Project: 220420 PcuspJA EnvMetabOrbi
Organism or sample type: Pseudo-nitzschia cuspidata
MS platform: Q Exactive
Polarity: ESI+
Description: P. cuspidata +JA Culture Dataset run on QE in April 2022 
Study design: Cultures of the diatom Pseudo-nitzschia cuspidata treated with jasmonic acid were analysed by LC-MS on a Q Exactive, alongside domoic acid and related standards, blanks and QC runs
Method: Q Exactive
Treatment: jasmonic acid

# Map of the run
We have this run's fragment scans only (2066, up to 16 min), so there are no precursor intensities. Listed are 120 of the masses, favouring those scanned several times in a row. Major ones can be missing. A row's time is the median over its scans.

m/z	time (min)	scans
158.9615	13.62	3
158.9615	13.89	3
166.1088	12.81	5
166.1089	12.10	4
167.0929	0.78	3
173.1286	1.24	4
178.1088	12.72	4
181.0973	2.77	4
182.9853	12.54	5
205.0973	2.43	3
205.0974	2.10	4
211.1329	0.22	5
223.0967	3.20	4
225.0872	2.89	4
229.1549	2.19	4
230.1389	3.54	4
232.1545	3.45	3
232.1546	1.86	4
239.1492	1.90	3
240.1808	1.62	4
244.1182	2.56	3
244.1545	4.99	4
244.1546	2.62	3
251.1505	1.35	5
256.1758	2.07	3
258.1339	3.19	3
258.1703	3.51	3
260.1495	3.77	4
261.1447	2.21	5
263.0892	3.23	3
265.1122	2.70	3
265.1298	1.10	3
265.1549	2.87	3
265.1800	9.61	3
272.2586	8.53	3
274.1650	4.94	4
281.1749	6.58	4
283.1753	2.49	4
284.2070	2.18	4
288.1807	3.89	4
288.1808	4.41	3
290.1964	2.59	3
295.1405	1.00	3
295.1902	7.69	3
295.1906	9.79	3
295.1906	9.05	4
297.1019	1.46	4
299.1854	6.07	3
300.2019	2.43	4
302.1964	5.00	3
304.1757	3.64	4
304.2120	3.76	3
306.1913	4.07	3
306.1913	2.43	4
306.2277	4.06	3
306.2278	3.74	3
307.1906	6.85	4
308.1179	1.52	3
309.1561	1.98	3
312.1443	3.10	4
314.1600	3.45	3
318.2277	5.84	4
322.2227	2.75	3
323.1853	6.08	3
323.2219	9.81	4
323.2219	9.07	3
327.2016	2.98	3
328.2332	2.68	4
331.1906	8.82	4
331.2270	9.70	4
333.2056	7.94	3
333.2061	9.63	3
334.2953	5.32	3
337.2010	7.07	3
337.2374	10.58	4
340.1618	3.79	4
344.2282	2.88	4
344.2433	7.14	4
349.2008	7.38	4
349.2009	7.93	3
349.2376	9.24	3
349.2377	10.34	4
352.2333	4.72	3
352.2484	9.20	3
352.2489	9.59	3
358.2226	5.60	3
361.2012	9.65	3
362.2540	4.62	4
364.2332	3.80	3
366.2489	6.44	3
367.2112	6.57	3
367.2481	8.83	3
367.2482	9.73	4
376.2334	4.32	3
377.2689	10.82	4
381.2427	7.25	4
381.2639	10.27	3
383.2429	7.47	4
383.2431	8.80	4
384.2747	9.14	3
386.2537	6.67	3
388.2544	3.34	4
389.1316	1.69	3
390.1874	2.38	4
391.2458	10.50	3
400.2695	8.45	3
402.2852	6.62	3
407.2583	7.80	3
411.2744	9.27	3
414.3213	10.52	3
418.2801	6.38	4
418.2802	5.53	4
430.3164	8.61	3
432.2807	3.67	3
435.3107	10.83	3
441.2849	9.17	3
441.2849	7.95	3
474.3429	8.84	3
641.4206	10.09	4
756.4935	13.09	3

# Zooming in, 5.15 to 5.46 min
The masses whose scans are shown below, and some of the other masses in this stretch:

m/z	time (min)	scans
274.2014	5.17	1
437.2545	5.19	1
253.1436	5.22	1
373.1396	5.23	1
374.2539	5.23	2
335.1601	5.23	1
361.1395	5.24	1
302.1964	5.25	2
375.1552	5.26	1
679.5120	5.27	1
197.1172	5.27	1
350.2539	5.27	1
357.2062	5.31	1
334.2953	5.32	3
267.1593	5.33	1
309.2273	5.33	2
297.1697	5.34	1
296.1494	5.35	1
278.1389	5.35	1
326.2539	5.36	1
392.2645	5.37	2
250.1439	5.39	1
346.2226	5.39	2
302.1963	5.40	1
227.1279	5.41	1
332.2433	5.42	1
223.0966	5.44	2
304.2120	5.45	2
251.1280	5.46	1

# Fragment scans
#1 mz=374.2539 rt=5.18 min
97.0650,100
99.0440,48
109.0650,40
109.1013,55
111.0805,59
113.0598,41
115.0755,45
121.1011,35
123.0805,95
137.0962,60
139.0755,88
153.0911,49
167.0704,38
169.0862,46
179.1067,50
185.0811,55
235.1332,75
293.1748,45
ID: The ion is C19H36NO6+. Confidence 0.98.
Annotated peaks:
  293.1748: C17H25O4+
  185.0811: C9H13O4+ (C10H23NO2 lost)
  179.1067: C11H15O2+
  169.0862: C9H13O3+
  167.0704: C9H11O3+
  153.0911: C9H13O2+
  139.0755: C8H11O2+
  115.0755: C6H11O2+
  113.0598: C6H9O2+
  111.0805: C7H11O+
  109.1013: C8H13+
  109.0650: C7H9O+
  99.0440: C5H7O2+
  97.0650: C6H9O+

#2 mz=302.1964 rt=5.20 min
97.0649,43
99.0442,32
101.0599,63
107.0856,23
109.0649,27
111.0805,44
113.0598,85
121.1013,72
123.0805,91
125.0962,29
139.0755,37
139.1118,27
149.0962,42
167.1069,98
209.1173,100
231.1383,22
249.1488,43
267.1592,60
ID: The ion is C15H28NO5+. Confidence 1.00.
Annotated peaks:
  267.1592: C15H23O4+ (H2O + NH3 lost)
  249.1488: C15H21O3+ (2 H2O + NH3 lost)
  231.1383: C15H19O2+
  209.1173: C12H17O3+
  167.1069: C10H15O2+ (C5H13NO3 lost)
  149.0962: C10H13O+
  139.1118: C9H15O+ (C6H13NO4 lost)
  139.0755: C8H11O2+ (C7H17NO3 lost)
  125.0962: C8H13O+ (C7H15NO4 lost)
  113.0598: C6H9O2+ (C9H19NO3 lost)
  111.0805: C7H11O+ (C8H17NO4 lost)
  109.0649: C7H9O+ (C8H19NO4 lost)
  107.0856: C8H11+ (C7H17NO5 lost)
  101.0599: C5H9O2+
  99.0442: C5H7O2+
  97.0649: C6H9O+

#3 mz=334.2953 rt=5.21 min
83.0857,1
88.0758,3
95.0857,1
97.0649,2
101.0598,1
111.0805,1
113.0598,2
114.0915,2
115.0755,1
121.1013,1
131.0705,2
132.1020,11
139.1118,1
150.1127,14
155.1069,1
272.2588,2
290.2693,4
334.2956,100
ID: C18H40NO4+; most likely C18H40NO4 as [M]+. No structure assigned. Confidence 0.86.
Annotated peaks:
  334.2956: precursor
  290.2693: C16H36NO3+ (C2H4O lost)
  272.2588: C16H34NO2+ (C2H6O2 lost)
  155.1069: C9H15O2+
  150.1127: C6H16NO3+ (C12H24O lost)
  139.1118: C9H15O+
  132.1020: C6H14NO2+
  131.0705: C6H11O3+
  115.0755: C6H11O2+
  114.0915: C6H12NO+
  113.0598: C6H9O2+
  111.0805: C7H11O+
  101.0598: C5H9O2+
  97.0649: C6H9O+
  95.0857: C7H11+
  88.0758: C4H10NO+
  83.0857: C6H11+

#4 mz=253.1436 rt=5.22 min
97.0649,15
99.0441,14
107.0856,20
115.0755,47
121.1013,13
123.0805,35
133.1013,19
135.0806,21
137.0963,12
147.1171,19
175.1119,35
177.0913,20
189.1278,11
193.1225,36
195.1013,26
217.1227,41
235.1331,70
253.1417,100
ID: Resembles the [M+H-H2O]+ spectrum of artemisinin (CC1CCC2C(C)C(=O)OC3OC4(C)CCC1C32OO4, m/z 265.1434); the precursor differs by -C. 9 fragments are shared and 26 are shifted. That gives C14H21O4+. The link is tentative.
Annotated peaks:
  253.1417: precursor
  235.1331: C14H19O3+ (H2O lost)
  217.1227: C14H17O2+ (2 H2O lost)
  195.1013: C11H15O3+ (C3H6O lost)
  193.1225: C12H17O2+ (C2H4O2 lost)
  189.1278: C13H17O+ (CH2O2 + H2O lost)
  177.0913: C11H13O2+ (C3H8O2 lost)
  175.1119: C12H15O+ (C2H6O3 lost)
  147.1171: C11H15+ (C3H6O4 lost)
  135.0806: C9H11O+ (C5H10O3 lost)
  107.0856: C8H11+ (C6H10O4 lost)
  99.0441: C5H7O2+ (C9H14O2 lost)
  97.0649: C6H9O+ (C8H12O3 lost)

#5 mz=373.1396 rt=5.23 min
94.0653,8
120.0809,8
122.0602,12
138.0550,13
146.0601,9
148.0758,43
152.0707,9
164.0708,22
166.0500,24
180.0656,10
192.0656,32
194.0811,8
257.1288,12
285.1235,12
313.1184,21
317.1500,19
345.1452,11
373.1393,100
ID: Tentative composition C19H21N2O6+. Confidence 0.56.
Annotated peaks:
  373.1393: precursor
  345.1452: C18H21N2O5+ (CO lost)
  317.1500: C17H21N2O4+ (C2O2 lost)
  313.1184: C17H17N2O4+ (C2H4O2 lost)
  285.1235: C16H17N2O3+ (C3H4O3 lost)
  257.1288: C15H17N2O2+ (C4H4O4 lost)
  194.0811: C10H12NO3+ (C9H9NO3 lost)
  192.0656: C10H10NO3+ (C9H11NO3 lost)
  180.0656: C9H10NO3+ (C10H11NO3 lost)
  166.0500: C8H8NO3+
  164.0708: C9H10NO2+
  152.0707: C8H10NO2+
  148.0758: C9H10NO+
  146.0601: C9H8NO+
  138.0550: C7H8NO2+
  122.0602: C7H8NO+
  120.0809: C8H10N+
  94.0653: C6H8N+

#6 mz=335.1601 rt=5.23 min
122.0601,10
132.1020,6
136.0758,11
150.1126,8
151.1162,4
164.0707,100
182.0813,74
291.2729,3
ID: The ion is C17H23N2O5+. Confidence 0.97.
Annotated peaks:
  182.0813: C9H12NO3+ (C8H11NO2 lost)
  164.0707: C9H10NO2+ (C8H13NO3 lost)
  150.1126: C6H16NO3+ (C11H7NO2 lost)
  136.0758: C8H10NO+ (C9H13NO4 lost)
  132.1020: C6H14NO2+
  122.0601: C7H8NO+
Possible structures for C17H22N2O5 [M+H]+ (probability):
  CC(=O)c1c(C)[nH]c(C(=O)N2CC3COCCC3(C(=O)O)C2)c1C 18%
  none of these 82%

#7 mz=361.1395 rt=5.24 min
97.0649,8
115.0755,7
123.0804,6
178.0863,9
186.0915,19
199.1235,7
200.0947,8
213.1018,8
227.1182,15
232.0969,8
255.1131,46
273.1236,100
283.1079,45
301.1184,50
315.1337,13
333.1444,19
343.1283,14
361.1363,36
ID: C18H21N2O6+; most likely C18H20N2O6 as [M+H]+. No structure assigned. Confidence 0.94.
Annotated peaks:
  361.1363: precursor
  343.1283: C18H19N2O5+ (H2O lost)
  333.1444: C17H21N2O5+ (CO lost)
  315.1337: C17H19N2O4+ (CH2O2 lost)
  301.1184: C16H17N2O4+ (C2H4O2 lost)
  283.1079: C16H15N2O3+ (C2H6O3 lost)
  273.1236: C15H17N2O3+ (C3H4O3 lost)
  255.1131: C15H15N2O2+ (C3H6O4 lost)
  232.0969: C13H14NO3+ (C5H7NO3 lost)
  227.1182: C14H15N2O+ (C4H6O5 lost)
  213.1018: C13H13N2O+ (C5H8O5 lost)
  199.1235: C13H15N2+ (C5H6O6 lost)
  186.0915: C12H12NO+ (C6H9NO5 lost)
  178.0863: C10H12NO2+ (C8H9NO4 lost)
  115.0755: C6H11O2+
  97.0649: C6H9O+
Possible structures for C18H20N2O6 [M+H]+ (probability):
  CC1=C(CCC(=O)O)C(=Cc2[nH]c(C=O)c(C)c2CCC(=O)O)NC1=O (in silico) 9%
  Cc1c(-c2[nH]c(C=O)c(CCC(=O)O)c2C)[nH]c(C=O)c1CCC(=O)O (in silico) 3%
  Cc1c(C=O)[nH]c(-c2[nH]c(C=O)c(C)c2CCC(=O)O)c1CCC(=O)O (in silico) 3%
  none of these 85%

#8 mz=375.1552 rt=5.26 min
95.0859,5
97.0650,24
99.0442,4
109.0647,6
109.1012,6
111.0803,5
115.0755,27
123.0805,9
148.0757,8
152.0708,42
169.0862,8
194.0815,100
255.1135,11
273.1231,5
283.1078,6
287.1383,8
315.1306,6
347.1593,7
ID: C19H23N2O6+; most likely C19H22N2O6 as [M+H]+. No structure assigned. Confidence 0.82.
Annotated peaks:
  287.1383: C16H19N2O3+ (C3H4O3 lost)
  283.1078: C16H15N2O3+ (C3H8O3 lost)
  273.1231: C15H17N2O3+ (C4H6O3 lost)
  255.1135: C15H15N2O2+ (C4H8O4 lost)
  194.0815: C10H12NO3+ (C9H11NO3 lost)
  169.0862: C9H13O3+
  152.0708: C8H10NO2+
  148.0757: C9H10NO+
  115.0755: C6H11O2+
  111.0803: C7H11O+
  109.1012: C8H13+
  109.0647: C7H9O+
  99.0442: C5H7O2+
  97.0650: C6H9O+
  95.0859: C7H11+

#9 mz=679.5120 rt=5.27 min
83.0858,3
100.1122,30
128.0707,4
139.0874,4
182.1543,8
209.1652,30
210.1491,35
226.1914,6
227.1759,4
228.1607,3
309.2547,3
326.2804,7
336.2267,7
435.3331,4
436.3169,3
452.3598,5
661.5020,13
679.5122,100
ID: [M+H]+ of C36H66N6O6; a weak lead is O=C1CCCCC(=O)NCCCCCCNC(=O)CCCCC(=O)NCCCCCCNC(=O)CCCCC(=O)NCCCCCCN1 or something close to it. Confidence 0.51.
Annotated peaks:
  679.5122: precursor
  661.5020: C36H65N6O5+ (H2O lost)
  452.3598: C24H46N5O3+
  436.3169: C24H42N3O4+
  435.3331: C24H43N4O3+
  326.2804: C18H36N3O2+
  309.2547: C18H33N2O2+
  227.1759: C12H23N2O2+
  226.1914: C12H24N3O+
  210.1491: C12H20NO2+
  209.1652: C12H21N2O+
  182.1543: C11H20NO+
  139.0874: C7H11N2O+
  128.0707: C6H10NO2+
  100.1122: C6H14N+
  83.0858: C6H11+
Possible structures for C36H66N6O6 [M+H]+ (probability):
  O=C1CCCCC(=O)NCCCCCCNC(=O)CCCCC(=O)NCCCCCCNC(=O)CCCCC(=O)NCCCCCCN1 35%
  none of these 65%

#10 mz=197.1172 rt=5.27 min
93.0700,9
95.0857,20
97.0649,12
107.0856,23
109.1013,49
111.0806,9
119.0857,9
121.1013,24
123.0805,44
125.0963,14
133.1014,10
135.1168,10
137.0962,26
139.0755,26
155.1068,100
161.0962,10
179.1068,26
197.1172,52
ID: The ion is C11H17O3+. Confidence 0.99.
Annotated peaks:
  197.1172: precursor
  179.1068: C11H15O2+ (H2O lost)
  161.0962: C11H13O+ (2 H2O lost)
  155.1068: C9H15O2+ (C2H2O lost)
  139.0755: C8H11O2+ (C3H6O lost)
  135.1168: C10H15+ (CH2O3 lost)
  125.0963: C8H13O+ (C3H4O2 lost)
  119.0857: C9H11+ (C2H6O3 lost)
  111.0806: C7H11O+ (C4H6O2 lost)
  109.1013: C8H13+ (C3H4O3 lost)
  107.0856: C8H11+ (C3H6O3 lost)
  97.0649: C6H9O+ (C5H8O2 lost)
  95.0857: C7H11+ (C4H6O3 lost)
  93.0700: C7H9+ (C4H8O3 lost)

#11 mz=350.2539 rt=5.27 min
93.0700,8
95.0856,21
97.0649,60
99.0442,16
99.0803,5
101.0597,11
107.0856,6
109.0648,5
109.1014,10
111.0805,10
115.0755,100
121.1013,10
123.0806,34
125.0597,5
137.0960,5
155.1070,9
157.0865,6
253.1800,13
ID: C17H36NO6+; most likely C17H32O6 as [M+NH4]+. No structure assigned. Confidence 0.95.
Annotated peaks:
  253.1800: C15H25O3+
  157.0865: C8H13O3+
  155.1070: C9H15O2+
  125.0597: C7H9O2+
  115.0755: C6H11O2+
  111.0805: C7H11O+
  109.1014: C8H13+
  109.0648: C7H9O+
  107.0856: C8H11+
  101.0597: C5H9O2+
  99.0803: C6H11O+
  99.0442: C5H7O2+
  97.0649: C6H9O+
  95.0856: C7H11+
  93.0700: C7H9+

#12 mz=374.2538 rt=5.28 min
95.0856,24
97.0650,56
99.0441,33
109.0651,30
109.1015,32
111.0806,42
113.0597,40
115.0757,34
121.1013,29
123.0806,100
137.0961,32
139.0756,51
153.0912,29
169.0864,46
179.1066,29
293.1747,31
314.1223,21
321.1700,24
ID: C19H36NO6+; most likely C19H32O6 as [M+NH4]+. No structure assigned. Confidence 0.92.
Annotated peaks:
  293.1747: C17H25O4+
  179.1066: C11H15O2+
  169.0864: C9H13O3+
  153.0912: C9H13O2+
  139.0756: C8H11O2+
  115.0757: C6H11O2+
  113.0597: C6H9O2+
  111.0806: C7H11O+
  109.1015: C8H13+
  109.0651: C7H9O+
  99.0441: C5H7O2+
  97.0650: C6H9O+
  95.0856: C7H11+

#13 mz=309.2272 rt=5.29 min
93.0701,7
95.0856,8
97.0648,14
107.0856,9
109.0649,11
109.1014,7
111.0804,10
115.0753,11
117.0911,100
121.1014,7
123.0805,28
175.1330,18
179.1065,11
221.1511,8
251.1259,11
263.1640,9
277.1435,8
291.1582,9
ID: Tentative composition C15H33O6+. Confidence 0.57.
Annotated peaks:
  175.1330: C9H19O3+ (C6H14O3 lost)
  117.0911: C6H13O2+ (C9H20O4 lost)
  115.0753: C6H11O2+
  111.0804: C7H11O+
  109.1014: C8H13+
  109.0649: C7H9O+
  107.0856: C8H11+
  97.0648: C6H9O+
  95.0856: C7H11+
  93.0701: C7H9+
Possible structures for C15H32O6 [M+H]+ (probability):
  PPG (5), CC(O)COC(C)COC(C)COC(C)COC(C)CO 13%
  none of these 87%

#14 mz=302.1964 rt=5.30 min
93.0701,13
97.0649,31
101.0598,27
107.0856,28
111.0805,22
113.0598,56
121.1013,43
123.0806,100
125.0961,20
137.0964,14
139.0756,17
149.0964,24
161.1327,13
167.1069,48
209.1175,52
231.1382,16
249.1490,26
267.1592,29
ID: The ion is C15H28NO5+. Confidence 1.00.
Annotated peaks:
  267.1592: C15H23O4+ (H2O + NH3 lost)
  249.1490: C15H21O3+ (2 H2O + NH3 lost)
  231.1382: C15H19O2+
  209.1175: C12H17O3+
  167.1069: C10H15O2+ (C5H13NO3 lost)
  161.1327: C12H17+
  149.0964: C10H13O+
  139.0756: C8H11O2+ (C7H17NO3 lost)
  125.0961: C8H13O+ (C7H15NO4 lost)
  113.0598: C6H9O2+ (C9H19NO3 lost)
  111.0805: C7H11O+ (C8H17NO4 lost)
  107.0856: C8H11+ (C7H17NO5 lost)
  101.0598: C5H9O2+
  97.0649: C6H9O+
  93.0701: C7H9+

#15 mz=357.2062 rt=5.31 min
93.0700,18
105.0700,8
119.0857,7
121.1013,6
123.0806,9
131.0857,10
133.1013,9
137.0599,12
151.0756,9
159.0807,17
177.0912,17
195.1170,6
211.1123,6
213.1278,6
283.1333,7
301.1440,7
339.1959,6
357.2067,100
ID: The ion is C22H29O4+. Confidence 1.00.
Annotated peaks:
  357.2067: precursor
  339.1959: C22H27O3+ (H2O lost)
  301.1440: C18H21O4+ (C4H8 lost)
  283.1333: C18H19O3+ (C4H10O lost)
  213.1278: C15H17O+ (C7H12O3 lost)
  211.1123: C15H15O+ (C7H14O3 lost)
  195.1170: C15H15+ (C7H14O4 lost)
  177.0912: C11H13O2+ (C11H16O2 lost)
  159.0807: C11H11O+ (C11H18O3 lost)
  151.0756: C9H11O2+
  137.0599: C8H9O2+
  131.0857: C10H11+
  119.0857: C9H11+
  105.0700: C8H9+
  93.0700: C7H9+

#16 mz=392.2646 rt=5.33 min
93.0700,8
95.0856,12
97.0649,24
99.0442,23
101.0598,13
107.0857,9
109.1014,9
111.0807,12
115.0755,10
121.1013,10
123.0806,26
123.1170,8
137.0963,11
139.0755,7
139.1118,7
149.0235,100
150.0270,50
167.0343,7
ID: C19H38NO7+; most likely C19H34O7 as [M+NH4]+. No structure assigned. Confidence 0.94.
Annotated peaks:
  167.0343: C8H7O4+
  149.0235: C8H5O3+
  139.1118: C9H15O+
  139.0755: C8H11O2+
  123.1170: C9H15+
  115.0755: C6H11O2+
  111.0807: C7H11O+
  109.1014: C8H13+
  107.0857: C8H11+
  101.0598: C5H9O2+
  99.0442: C5H7O2+
  97.0649: C6H9O+
  95.0856: C7H11+
  93.0700: C7H9+

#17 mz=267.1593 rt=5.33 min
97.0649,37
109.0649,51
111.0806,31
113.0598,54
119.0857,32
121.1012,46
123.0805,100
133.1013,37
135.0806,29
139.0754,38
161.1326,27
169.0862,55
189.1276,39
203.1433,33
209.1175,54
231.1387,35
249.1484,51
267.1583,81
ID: The ion is C15H23O4+. Confidence 1.00.
Annotated peaks:
  267.1583: precursor
  249.1484: C15H21O3+ (H2O lost)
  231.1387: C15H19O2+ (2 H2O lost)
  209.1175: C12H17O3+ (C3H6O lost)
  203.1433: C14H19O+ (CH2O2 + H2O lost)
  189.1276: C13H17O+ (C2H6O3 lost)
  169.0862: C9H13O3+ (C6H10O lost)
  161.1326: C12H17+ (C3H6O4 lost)
  139.0754: C8H11O2+ (C7H12O2 lost)
  135.0806: C9H11O+ (C6H12O3 lost)
  119.0857: C9H11+ (C6H12O4 lost)
  113.0598: C6H9O2+ (C9H14O2 lost)
  111.0806: C7H11O+ (C8H12O3 lost)
  109.0649: C7H9O+ (C8H14O3 lost)
  97.0649: C6H9O+ (C9H14O3 lost)

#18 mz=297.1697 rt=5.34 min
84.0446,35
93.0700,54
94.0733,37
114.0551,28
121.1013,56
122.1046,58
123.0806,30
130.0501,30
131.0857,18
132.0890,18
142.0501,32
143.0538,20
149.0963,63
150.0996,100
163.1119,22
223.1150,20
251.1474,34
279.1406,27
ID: The ion is C16H25O5+. This ion alone may not settle the call. Much of the strong signal is not assigned to this ion.

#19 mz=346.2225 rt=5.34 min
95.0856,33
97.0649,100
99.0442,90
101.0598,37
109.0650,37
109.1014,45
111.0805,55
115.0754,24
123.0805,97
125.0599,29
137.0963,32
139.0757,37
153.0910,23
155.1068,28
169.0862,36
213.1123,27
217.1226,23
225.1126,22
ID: C17H32NO6+; most likely C17H28O6 as [M+NH4]+. No structure assigned. Confidence 0.83.
Annotated peaks:
  217.1226: C14H17O2+
  213.1123: C11H17O4+ (C6H15NO2 lost)
  169.0862: C9H13O3+ (C8H19NO3 lost)
  155.1068: C9H15O2+ (C8H17NO4 lost)
  153.0910: C9H13O2+ (C8H19NO4 lost)
  139.0757: C8H11O2+
  125.0599: C7H9O2+
  115.0754: C6H11O2+
  111.0805: C7H11O+
  109.1014: C8H13+
  109.0650: C7H9O+
  101.0598: C5H9O2+
  99.0442: C5H7O2+
  97.0649: C6H9O+
  95.0856: C7H11+

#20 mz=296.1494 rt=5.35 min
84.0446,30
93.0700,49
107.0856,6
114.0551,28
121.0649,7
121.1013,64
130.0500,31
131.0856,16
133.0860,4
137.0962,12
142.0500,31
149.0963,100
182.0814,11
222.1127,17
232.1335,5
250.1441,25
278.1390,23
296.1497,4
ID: The ion is C15H22NO5+. Confidence 1.00.
Annotated peaks:
  296.1497: precursor
  278.1390: C15H20NO4+ (H2O lost)
  250.1441: C14H20NO3+ (CH2O2 lost)
  232.1335: C14H18NO2+ (CH2O2 + H2O lost)
  222.1127: C12H16NO3+ (C3H6O2 lost)
  182.0814: C9H12NO3+ (C6H10O2 lost)
  149.0963: C10H13O+ (C5H9NO4 lost)
  142.0500: C6H8NO3+ (C9H14O2 lost)
  131.0856: C10H11+ (C5H11NO5 lost)
  130.0500: C5H8NO3+ (C10H14O2 lost)
  121.0649: C8H9O+ (C7H13NO4 lost)
  114.0551: C5H8NO2+ (C10H14O3 lost)
  107.0856: C8H11+ (C7H11NO5 lost)
  93.0700: C7H9+
  84.0446: C4H6NO+

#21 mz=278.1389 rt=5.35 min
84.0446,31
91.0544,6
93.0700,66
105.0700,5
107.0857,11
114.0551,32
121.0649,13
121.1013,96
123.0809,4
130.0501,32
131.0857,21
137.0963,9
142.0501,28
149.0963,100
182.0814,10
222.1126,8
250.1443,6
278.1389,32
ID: The ion is C15H20NO4+. Confidence 1.00.
Annotated peaks:
  278.1389: precursor
  250.1443: C14H20NO3+ (CO lost)
  222.1126: C12H16NO3+ (C3H4O lost)
  182.0814: C9H12NO3+ (C6H8O lost)
  149.0963: C10H13O+ (C5H7NO3 lost)
  142.0501: C6H8NO3+ (C9H12O lost)
  131.0857: C10H11+ (C5H9NO4 lost)
  130.0501: C5H8NO3+ (C10H12O lost)
  121.0649: C8H9O+ (C7H11NO3 lost)
  114.0551: C5H8NO2+ (C10H12O2 lost)
  107.0857: C8H11+ (C7H9NO4 lost)
  105.0700: C8H9+ (C7H11NO4 lost)
  93.0700: C7H9+ (C8H11NO4 lost)
  91.0544: C7H7+ (C8H13NO4 lost)
  84.0446: C4H6NO+ (C11H14O3 lost)

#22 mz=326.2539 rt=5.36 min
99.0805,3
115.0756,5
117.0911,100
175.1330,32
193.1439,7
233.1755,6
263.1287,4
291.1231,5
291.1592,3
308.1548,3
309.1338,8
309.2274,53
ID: [M+NH4]+ of C15H32O6; a weak lead is PPG (5), CC(O)COC(C)COC(C)COC(C)COC(C)CO or something close to it. Confidence 0.55. Likely class: Organooxygen compounds.
Annotated peaks:
  309.2274: C15H33O6+ (NH3 lost)
  233.1755: C12H25O4+
  193.1439: C9H21O4+ (C6H15NO2 lost)
  175.1330: C9H19O3+
  117.0911: C6H13O2+
  115.0756: C6H11O2+
Possible structures for C15H32O6 [M+NH4]+ (probability):
  PPG (5), CC(O)COC(C)COC(C)COC(C)COC(C)CO 32%
  OCCCOCCCOCCCOCCCOCCCO 22%
  CC(O)COCC(C)OCC(C)OCC(C)OCC(C)O (in silico) 6%
  CC(O)COC(C)COCC(C)OCC(C)OCC(C)O 4%
  CC(O)COCC(C)OC(C)COCC(C)OC(C)CO 3%
  none of these 33%

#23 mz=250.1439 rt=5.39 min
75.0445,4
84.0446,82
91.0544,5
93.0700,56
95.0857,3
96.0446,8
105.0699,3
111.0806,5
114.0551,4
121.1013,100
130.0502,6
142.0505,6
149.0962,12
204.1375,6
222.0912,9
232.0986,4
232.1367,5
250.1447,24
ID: The ion is C14H20NO3+. Confidence 1.00.
Annotated peaks:
  250.1447: precursor
  204.1375: C13H18NO+ (CH2O2 lost)
  149.0962: C10H13O+ (C4H7NO2 lost)
  142.0505: C6H8NO3+ (C8H12 lost)
  130.0502: C5H8NO3+ (C9H12 lost)
  111.0806: C7H11O+ (C7H9NO2 lost)
  96.0446: C5H6NO+ (C9H14O2 lost)
  93.0700: C7H9+ (C7H11NO3 lost)
  91.0544: C7H7+ (C7H13NO3 lost)
  84.0446: C4H6NO+ (C10H14O2 lost)
  75.0445: C3H7O2+ (C11H13NO lost)

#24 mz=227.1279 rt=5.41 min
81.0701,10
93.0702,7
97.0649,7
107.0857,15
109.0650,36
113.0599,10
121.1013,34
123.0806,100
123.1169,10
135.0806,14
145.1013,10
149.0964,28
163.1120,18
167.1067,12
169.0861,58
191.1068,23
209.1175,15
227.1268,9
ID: The ion is C12H19O4+. Confidence 1.00.
Annotated peaks:
  227.1268: precursor
  209.1175: C12H17O3+ (H2O lost)
  191.1068: C12H15O2+ (2 H2O lost)
  169.0861: C9H13O3+ (C3H6O lost)
  167.1067: C10H15O2+ (C2H4O2 lost)
  163.1120: C11H15O+ (CH2O2 + H2O lost)
  149.0964: C10H13O+ (C2H6O3 lost)
  145.1013: C11H13+
  135.0806: C9H11O+ (C3H8O3 lost)
  123.1169: C9H15+ (C3H4O4 lost)
  113.0599: C6H9O2+ (C6H10O2 lost)
  109.0650: C7H9O+ (C5H10O3 lost)
  107.0857: C8H11+ (C4H8O4 lost)
  97.0649: C6H9O+ (C6H10O3 lost)
  93.0702: C7H9+ (C5H10O4 lost)
  81.0701: C6H9+ (C6H10O4 lost)

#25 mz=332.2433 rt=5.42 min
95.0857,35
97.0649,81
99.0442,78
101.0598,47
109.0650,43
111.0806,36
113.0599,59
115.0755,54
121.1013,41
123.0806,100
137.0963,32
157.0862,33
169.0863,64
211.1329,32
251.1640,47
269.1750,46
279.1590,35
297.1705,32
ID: Tentative formulas, best first: C17H34NO5+, score 0.65. Assuming C17H34NO5+: fragment formulas: 269.1750 C15H25O4+, 251.1640 C15H23O3+, 169.0863 C9H13O3+, 157.0862 C8H13O3+, 115.0755 C6H11O2+, 113.0599 C6H9O2+, 111.0806 C7H11O+, 109.0650 C7H9O+, 101.0598 C5H9O2+, 99.0442 C5H7O2+, 97.0649 C6H9O+, 95.0857 C7H11+.

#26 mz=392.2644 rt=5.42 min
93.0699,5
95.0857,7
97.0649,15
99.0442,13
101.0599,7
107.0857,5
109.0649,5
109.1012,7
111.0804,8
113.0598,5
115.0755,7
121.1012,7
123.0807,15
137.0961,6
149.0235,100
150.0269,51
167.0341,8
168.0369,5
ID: C19H38NO7+; most likely C19H34O7 as [M+NH4]+. No structure assigned. This scan alone may not settle the call. Confidence 0.89.
Annotated peaks:
  167.0341: C8H7O4+
  149.0235: C8H5O3+
  115.0755: C6H11O2+
  113.0598: C6H9O2+
  111.0804: C7H11O+
  109.1012: C8H13+
  109.0649: C7H9O+
  107.0857: C8H11+
  101.0599: C5H9O2+
  99.0442: C5H7O2+
  97.0649: C6H9O+
  95.0857: C7H11+
  93.0699: C7H9+

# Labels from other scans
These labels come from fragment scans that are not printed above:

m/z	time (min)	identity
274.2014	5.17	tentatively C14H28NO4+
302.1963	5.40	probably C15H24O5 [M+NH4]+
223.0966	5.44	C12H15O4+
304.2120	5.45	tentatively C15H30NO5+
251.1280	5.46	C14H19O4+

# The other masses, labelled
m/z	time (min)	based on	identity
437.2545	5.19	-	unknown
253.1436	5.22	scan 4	C14H21O4+
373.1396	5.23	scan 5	tentatively C19H21N2O6+
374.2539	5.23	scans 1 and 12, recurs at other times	probably C19H32O6 [M+NH4]+ (perhaps background, or a peak's tail)
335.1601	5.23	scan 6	C17H23N2O5+
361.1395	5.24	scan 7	probably C18H20N2O6 [M+H]+
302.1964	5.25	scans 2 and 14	C15H28NO5+
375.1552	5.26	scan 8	probably C19H22N2O6 [M+H]+
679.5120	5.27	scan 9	tentatively O=C1CCCCC(=O)NCCCCCCNC(=O)CCCCC(=O)NCCCCCCNC(=O)CCCCC(=O)NCCCCCCN1 or an isomer, C36H66N6O6 [M+H]+, usually a lab contaminant
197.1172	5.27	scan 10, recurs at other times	C11H17O3+ (perhaps background, or a peak's tail)
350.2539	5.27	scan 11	probably C17H32O6 [M+NH4]+
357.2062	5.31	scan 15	C22H29O4+
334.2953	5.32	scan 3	probably C18H40NO4 [M]+
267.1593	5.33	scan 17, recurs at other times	C15H23O4+ (perhaps background, or a peak's tail)
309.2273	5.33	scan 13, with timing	probably [M+H]+ of the molecule that gives 326.2539 (tentatively PPG (5) or an isomer), usually a lab contaminant
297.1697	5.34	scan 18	probably C16H25O5+ (the spectrum may be mixed)
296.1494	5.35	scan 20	C15H22NO5+
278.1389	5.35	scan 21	C15H20NO4+
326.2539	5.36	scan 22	tentatively PPG (5) or an isomer, C15H32O6 [M+NH4]+, usually a lab contaminant
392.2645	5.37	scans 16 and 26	probably C19H34O7 [M+NH4]+
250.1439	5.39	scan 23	C14H20NO3+
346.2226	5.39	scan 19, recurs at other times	probably C17H28O6 [M+NH4]+ (perhaps background, or a peak's tail)
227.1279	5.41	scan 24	C12H19O4+
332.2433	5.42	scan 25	unknown

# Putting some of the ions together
- At 5.36 min, 2 masses probably come from one molecule, tentatively PPG (5) or an isomer (C15H32O6), usually a lab contaminant: 326.2539 [M+NH4]+ and 309.2273 [M+H]+.